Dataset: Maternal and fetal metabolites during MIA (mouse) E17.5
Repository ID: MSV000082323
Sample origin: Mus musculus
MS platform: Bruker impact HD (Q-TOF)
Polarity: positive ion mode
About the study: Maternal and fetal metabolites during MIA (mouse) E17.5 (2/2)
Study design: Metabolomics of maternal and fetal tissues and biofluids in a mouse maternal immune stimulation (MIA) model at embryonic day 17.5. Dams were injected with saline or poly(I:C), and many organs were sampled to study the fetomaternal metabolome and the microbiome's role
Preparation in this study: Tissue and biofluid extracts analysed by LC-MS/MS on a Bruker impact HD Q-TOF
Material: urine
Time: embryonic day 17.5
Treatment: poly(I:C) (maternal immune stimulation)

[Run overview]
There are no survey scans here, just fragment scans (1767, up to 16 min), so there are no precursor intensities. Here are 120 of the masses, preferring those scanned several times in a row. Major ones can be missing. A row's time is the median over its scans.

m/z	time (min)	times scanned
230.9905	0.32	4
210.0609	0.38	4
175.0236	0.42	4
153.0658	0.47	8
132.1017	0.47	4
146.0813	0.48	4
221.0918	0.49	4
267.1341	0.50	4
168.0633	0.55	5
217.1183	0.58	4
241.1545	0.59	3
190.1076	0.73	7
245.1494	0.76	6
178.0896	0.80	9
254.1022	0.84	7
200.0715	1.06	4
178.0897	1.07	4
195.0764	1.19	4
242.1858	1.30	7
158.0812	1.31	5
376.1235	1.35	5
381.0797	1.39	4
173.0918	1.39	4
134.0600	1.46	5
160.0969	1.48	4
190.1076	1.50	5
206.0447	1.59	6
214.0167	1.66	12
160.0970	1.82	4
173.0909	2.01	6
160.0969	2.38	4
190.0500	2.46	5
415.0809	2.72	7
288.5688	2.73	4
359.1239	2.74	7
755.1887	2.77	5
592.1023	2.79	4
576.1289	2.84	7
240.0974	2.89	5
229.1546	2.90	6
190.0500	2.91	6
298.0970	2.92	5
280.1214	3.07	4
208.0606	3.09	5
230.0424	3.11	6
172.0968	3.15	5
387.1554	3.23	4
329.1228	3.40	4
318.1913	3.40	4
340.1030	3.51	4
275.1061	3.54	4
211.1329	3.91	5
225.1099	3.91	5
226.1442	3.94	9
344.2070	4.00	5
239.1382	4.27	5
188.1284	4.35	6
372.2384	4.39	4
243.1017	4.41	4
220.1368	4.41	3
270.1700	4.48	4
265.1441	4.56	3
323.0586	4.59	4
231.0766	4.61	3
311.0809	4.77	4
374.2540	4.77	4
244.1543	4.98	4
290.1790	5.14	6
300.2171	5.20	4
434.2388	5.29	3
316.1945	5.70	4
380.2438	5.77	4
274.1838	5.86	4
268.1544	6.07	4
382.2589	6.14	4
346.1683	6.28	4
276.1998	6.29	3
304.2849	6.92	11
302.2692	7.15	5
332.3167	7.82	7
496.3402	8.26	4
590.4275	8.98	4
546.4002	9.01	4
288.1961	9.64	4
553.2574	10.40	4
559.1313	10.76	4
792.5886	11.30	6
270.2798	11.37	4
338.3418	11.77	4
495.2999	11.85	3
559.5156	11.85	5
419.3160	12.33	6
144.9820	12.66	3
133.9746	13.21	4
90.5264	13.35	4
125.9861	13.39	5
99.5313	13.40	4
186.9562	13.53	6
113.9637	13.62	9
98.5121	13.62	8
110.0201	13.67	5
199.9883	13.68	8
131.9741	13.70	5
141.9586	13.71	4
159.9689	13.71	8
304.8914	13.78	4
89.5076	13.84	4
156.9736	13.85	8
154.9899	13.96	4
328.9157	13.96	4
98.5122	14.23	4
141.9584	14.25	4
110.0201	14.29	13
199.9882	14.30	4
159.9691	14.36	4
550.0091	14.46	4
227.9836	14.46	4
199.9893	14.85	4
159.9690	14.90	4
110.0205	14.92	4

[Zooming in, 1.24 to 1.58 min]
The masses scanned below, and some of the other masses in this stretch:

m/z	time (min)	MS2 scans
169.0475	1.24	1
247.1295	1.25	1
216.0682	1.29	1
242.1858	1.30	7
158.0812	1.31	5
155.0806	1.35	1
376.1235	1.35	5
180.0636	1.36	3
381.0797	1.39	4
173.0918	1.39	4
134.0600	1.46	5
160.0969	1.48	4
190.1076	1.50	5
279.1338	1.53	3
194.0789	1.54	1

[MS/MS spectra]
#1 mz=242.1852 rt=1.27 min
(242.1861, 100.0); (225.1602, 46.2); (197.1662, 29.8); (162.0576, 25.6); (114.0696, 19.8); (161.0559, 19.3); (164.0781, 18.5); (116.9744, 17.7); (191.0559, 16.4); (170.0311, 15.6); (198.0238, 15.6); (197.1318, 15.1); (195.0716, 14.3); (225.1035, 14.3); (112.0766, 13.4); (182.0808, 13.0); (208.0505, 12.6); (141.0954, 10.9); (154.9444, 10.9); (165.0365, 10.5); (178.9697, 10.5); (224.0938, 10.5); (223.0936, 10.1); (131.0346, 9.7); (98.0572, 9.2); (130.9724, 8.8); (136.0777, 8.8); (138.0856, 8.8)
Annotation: Tentative composition C12H24N3O2+. A better scan would help confirm this.

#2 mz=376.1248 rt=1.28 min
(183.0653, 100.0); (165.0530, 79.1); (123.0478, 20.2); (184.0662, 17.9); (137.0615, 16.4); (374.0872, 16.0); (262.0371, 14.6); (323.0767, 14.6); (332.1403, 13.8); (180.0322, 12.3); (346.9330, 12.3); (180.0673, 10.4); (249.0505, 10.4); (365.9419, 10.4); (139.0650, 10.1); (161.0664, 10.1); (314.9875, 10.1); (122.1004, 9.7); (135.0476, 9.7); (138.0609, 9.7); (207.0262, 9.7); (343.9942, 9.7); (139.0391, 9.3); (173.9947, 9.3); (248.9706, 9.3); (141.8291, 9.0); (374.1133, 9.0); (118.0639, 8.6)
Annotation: Tentative composition C15H22NO10+. A better scan would help confirm this.

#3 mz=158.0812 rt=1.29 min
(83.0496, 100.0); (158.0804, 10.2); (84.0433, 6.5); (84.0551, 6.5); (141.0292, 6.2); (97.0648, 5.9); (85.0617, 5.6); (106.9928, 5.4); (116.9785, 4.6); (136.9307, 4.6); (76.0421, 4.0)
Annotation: Tentative composition C7H12NO3+. A better scan would help confirm this.
Peak formulas, by exact mass:
158.0804 = C7H12NO3+ precursor
97.0648 = C6H9O+ loss of CH3NO2
84.0433 = C4H6NO+ loss of C3H6O2
83.0496 = C5H7O+ loss of C2H5NO2

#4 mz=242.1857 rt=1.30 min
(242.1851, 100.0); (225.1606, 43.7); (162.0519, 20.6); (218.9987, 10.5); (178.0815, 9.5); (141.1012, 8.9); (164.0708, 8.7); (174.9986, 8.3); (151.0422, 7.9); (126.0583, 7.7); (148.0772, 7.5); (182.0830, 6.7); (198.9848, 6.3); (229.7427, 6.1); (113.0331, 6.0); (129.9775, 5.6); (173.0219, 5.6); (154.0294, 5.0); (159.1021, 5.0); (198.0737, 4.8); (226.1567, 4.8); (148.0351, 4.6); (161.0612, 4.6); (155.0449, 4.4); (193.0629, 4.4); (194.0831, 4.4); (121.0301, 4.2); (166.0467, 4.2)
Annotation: Tentative composition C12H24N3O2+. A better scan would help confirm this.

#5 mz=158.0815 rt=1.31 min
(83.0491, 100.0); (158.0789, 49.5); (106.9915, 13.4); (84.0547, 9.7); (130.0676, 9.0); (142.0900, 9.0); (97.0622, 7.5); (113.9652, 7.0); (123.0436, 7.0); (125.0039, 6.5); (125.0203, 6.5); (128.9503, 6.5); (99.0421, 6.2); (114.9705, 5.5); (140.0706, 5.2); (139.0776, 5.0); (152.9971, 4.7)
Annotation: Ion formula C7H12NO3+; adduct and structure open.
Peak formulas, by exact mass:
140.0706 = C7H10NO2+ loss of H2O
123.0436 = C7H7O2+ loss of H2O + NH3
83.0491 = C5H7O+ loss of C2H5NO2

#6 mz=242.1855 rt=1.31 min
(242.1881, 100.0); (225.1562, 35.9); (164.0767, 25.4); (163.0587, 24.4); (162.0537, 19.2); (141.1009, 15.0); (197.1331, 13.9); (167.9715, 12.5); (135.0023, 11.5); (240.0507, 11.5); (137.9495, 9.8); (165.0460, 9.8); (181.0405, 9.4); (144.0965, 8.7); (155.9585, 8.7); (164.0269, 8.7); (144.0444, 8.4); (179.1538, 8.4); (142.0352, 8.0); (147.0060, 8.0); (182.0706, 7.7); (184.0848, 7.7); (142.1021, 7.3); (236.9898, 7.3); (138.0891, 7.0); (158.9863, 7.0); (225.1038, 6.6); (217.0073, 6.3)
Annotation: Tentative composition C12H24N3O2+. A better scan would help confirm this.

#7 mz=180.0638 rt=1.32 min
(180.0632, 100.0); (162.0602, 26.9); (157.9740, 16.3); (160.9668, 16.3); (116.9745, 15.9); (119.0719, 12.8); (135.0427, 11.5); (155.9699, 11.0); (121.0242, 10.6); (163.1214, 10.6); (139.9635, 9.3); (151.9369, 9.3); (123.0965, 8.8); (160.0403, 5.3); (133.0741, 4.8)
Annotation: Tentative composition C7H11NNaO3+. Another ion of the same compound would help confirm this.

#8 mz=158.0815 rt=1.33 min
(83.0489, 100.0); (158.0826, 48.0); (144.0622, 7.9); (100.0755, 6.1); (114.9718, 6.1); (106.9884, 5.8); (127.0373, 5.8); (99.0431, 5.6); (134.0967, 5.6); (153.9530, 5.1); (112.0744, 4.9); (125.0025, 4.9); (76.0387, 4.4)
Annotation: Ion formula C7H12NO3+; adduct and structure open.
Peak formulas, by exact mass:
158.0826 = C7H12NO3+ precursor
112.0744 = C6H10NO+ loss of CH2O2
100.0755 = C5H10NO+ loss of C2H2O2
99.0431 = C5H7O2+ loss of C2H5NO
83.0489 = C5H7O+ loss of C2H5NO2
76.0387 = C2H6NO2+ loss of C5H6O

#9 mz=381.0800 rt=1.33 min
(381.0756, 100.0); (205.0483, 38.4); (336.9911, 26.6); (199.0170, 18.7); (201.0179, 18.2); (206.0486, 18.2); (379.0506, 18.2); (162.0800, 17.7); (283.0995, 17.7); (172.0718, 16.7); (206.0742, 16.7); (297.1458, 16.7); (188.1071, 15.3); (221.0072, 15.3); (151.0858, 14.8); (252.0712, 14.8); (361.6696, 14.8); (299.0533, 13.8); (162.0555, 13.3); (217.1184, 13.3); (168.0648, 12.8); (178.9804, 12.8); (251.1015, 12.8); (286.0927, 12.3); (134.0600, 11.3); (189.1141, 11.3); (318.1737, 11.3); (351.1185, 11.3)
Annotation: Losses from the precursor: C6H8O6 to 205.0483, C6H12O6 to 201.0179.

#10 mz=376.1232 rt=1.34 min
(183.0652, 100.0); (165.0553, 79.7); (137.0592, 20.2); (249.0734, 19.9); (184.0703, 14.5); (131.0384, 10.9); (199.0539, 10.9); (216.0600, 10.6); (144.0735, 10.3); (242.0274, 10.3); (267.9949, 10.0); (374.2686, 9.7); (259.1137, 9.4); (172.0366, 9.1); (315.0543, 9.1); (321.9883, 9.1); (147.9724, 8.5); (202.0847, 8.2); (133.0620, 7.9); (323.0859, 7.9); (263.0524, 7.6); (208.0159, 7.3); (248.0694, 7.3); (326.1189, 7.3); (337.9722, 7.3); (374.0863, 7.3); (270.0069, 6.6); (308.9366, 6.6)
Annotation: Tentative composition C15H22NO10+. A better scan would help confirm this.
Peak formulas, by exact mass:
202.0847 = C12H12NO2+
183.0652 = C9H11O4+
165.0553 = C9H9O3+
137.0592 = C8H9O2+

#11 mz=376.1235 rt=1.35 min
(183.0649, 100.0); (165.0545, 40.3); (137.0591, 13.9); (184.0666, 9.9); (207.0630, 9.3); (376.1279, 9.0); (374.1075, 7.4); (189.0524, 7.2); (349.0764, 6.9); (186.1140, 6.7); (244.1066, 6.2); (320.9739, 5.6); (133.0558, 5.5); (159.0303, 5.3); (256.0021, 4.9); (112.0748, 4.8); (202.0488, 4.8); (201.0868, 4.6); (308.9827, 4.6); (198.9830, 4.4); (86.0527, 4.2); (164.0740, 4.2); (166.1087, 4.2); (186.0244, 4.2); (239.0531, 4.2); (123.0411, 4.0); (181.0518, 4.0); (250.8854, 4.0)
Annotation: Tentative composition C15H22NO10+.
Peak formulas, by exact mass:
376.1279 = C15H22NO10+ precursor
239.0531 = C11H11O6+
202.0488 = C11H8NO3+
186.1140 = C9H16NO3+
186.0244 = C3H8NO8+
183.0649 = C9H11O4+
166.1087 = C6H16NO4+
165.0545 = C9H9O3+
137.0591 = C8H9O2+

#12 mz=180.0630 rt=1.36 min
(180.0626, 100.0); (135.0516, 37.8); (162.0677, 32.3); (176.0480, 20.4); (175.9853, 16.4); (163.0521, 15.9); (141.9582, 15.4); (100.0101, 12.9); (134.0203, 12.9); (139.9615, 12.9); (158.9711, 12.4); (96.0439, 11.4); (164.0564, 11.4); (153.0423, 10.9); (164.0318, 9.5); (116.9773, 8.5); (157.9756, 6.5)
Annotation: Ion formula C7H11NNaO3+; adduct and structure open. Another ion of the same compound would help confirm this. Much of the strong signal is not assigned to this ion.

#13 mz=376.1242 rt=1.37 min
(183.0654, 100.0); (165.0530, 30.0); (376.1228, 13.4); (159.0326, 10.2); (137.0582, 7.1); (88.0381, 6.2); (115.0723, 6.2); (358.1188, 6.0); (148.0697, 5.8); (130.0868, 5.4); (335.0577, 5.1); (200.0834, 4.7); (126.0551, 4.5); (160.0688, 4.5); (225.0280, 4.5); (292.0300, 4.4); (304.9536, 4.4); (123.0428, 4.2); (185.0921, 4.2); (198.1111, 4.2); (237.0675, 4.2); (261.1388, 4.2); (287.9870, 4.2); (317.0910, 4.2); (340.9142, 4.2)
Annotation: Tentative composition C15H22NO10+.
Peak formulas, by exact mass:
376.1228 = C15H22NO10+ precursor
292.0300 = C9H10NO10+ loss of C6H12
198.1111 = C10H16NO3+
183.0654 = C9H11O4+
123.0428 = C7H7O2+

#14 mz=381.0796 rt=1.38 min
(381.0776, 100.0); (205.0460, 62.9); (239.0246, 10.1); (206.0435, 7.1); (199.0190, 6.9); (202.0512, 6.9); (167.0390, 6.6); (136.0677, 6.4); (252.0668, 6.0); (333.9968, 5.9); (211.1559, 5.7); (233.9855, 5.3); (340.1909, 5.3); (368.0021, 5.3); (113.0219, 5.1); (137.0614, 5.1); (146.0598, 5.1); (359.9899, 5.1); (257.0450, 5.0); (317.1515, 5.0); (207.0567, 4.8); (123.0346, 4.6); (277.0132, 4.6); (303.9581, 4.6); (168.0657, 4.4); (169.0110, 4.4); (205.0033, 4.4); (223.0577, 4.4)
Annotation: Tentative composition C15H18NaO10+. Another ion of the same compound would help confirm this.
Peak formulas, by exact mass:
381.0776 = C15H18NaO10+ precursor
257.0450 = C14H9O5+
223.0577 = C9H12NaO5+
205.0460 = C9H10NaO4+
169.0110 = C5H6NaO5+
113.0219 = C3H6NaO3+

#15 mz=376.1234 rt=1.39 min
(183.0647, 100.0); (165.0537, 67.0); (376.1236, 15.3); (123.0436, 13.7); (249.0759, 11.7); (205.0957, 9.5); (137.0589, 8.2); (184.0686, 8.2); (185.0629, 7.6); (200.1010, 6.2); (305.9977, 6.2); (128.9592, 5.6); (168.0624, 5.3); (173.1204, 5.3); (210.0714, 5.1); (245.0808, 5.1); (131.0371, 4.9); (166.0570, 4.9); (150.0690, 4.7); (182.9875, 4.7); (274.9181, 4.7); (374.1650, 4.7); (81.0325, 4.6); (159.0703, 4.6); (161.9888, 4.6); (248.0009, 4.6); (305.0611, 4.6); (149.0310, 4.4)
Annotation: Tentative composition C15H22NO10+. A better scan would help confirm this.
Peak formulas, by exact mass:
376.1236 = C15H22NO10+ precursor
249.0759 = C13H13O5+
245.0808 = C14H13O4+
183.0647 = C9H11O4+
165.0537 = C9H9O3+
137.0589 = C8H9O2+
123.0436 = C7H7O2+
81.0325 = C5H5O+

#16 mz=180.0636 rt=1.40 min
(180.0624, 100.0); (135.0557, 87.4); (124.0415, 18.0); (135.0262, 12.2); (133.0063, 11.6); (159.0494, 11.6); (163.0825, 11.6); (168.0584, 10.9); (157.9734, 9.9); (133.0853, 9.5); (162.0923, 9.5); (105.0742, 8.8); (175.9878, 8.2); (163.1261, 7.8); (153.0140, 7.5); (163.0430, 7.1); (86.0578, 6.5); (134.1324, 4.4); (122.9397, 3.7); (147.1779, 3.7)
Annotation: Ion formula C7H11NNaO3+; adduct and structure open. Another ion of the same compound would help confirm this. Much of the strong signal is not assigned to this ion.

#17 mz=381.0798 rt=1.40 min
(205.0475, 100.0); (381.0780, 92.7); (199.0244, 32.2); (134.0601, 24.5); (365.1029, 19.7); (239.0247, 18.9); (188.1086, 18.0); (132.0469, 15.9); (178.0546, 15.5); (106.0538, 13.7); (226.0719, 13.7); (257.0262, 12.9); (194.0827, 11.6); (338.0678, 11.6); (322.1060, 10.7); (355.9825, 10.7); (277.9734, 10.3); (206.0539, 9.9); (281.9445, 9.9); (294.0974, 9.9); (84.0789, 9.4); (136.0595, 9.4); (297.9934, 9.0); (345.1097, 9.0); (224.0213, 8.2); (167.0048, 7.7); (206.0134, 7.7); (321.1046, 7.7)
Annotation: Tentative composition C15H18NaO10+. Another ion of the same compound would help confirm this.

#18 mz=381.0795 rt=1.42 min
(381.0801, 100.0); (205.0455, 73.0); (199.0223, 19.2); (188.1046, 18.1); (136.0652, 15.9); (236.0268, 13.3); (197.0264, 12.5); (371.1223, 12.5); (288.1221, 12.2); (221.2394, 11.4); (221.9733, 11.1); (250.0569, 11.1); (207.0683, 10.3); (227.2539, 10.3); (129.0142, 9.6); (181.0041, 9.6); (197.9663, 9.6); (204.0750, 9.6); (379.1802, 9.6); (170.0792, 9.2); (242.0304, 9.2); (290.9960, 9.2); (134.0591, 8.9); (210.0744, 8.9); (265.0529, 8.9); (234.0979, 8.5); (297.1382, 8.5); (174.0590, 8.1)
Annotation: Tentative composition C15H18NaO10+. Another ion of the same compound would help confirm this.

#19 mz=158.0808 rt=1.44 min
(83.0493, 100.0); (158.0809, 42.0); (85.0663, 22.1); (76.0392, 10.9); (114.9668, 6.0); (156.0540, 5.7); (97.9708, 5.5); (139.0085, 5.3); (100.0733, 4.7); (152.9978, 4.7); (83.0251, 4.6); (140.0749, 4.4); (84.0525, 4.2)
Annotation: C7H12NO3+; most likely C7H11NO3 as [M+H]+. No structure assigned. A better scan would help confirm this.
Chance of each structure for C7H11NO3 [M+H]+:
Tiglylglycine, CC=C(C)C(=O)NCC(=O)O, p=0.14
CC(C)=CC(=O)NCC(=O)O, p=0.03
other, p=0.83
Peak formulas, by exact mass:
158.0809 = C7H12NO3+ precursor
83.0493 = C5H7O+ loss of C2H5NO2
76.0392 = C2H6NO2+ loss of C5H6O

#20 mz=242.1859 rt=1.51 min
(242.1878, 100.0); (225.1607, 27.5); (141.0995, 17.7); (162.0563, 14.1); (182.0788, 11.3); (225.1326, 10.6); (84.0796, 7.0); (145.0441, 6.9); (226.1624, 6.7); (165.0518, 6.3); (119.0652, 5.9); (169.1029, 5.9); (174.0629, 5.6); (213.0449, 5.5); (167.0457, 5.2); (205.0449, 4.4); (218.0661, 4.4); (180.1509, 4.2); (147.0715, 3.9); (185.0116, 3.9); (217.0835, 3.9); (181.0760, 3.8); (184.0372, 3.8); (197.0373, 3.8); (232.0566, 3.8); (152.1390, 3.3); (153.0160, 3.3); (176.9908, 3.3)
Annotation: Losses from the precursor: NH3 to 225.1607. Small ions: 84.0796 C5H10N+.

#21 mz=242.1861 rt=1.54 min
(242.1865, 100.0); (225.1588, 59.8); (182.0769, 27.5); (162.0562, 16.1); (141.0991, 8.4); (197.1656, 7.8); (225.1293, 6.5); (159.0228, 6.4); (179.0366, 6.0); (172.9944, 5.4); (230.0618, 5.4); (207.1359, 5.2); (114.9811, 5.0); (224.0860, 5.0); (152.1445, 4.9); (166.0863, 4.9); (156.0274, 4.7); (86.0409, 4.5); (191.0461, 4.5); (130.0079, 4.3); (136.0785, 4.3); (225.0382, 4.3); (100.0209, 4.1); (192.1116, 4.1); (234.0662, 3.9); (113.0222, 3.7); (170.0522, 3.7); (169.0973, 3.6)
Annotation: Tentative composition C12H24N3O2+.

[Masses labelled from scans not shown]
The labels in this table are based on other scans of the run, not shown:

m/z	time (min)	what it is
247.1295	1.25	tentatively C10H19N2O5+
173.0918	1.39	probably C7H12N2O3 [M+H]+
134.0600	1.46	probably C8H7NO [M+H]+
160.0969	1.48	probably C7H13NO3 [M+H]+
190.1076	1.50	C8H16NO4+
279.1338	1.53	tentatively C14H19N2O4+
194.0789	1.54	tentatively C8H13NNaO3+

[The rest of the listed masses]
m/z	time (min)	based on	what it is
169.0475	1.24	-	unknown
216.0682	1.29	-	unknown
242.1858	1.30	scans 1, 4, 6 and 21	tentatively C12H24N3O2+
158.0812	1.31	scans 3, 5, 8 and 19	probably C7H11NO3 [M+H]+
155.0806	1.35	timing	probably [M+H-H2O]+ of the molecule that gives 173.0918 (C7H12N2O3)
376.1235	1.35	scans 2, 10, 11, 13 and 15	tentatively C15H22NO10+
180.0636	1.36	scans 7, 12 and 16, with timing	probably [M+Na]+ of the molecule that gives 158.0812 (C7H11NO3)
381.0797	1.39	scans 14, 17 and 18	tentatively C15H18NaO10+

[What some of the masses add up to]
- At 1.31 min, 2 masses probably come from one molecule, C7H11NO3: 158.0812 [M+H]+ and 180.0636 [M+Na]+.
- At 1.39 min, 2 masses probably come from one molecule, C7H12N2O3: 173.0918 [M+H]+ and 155.0806 [M+H-H2O]+.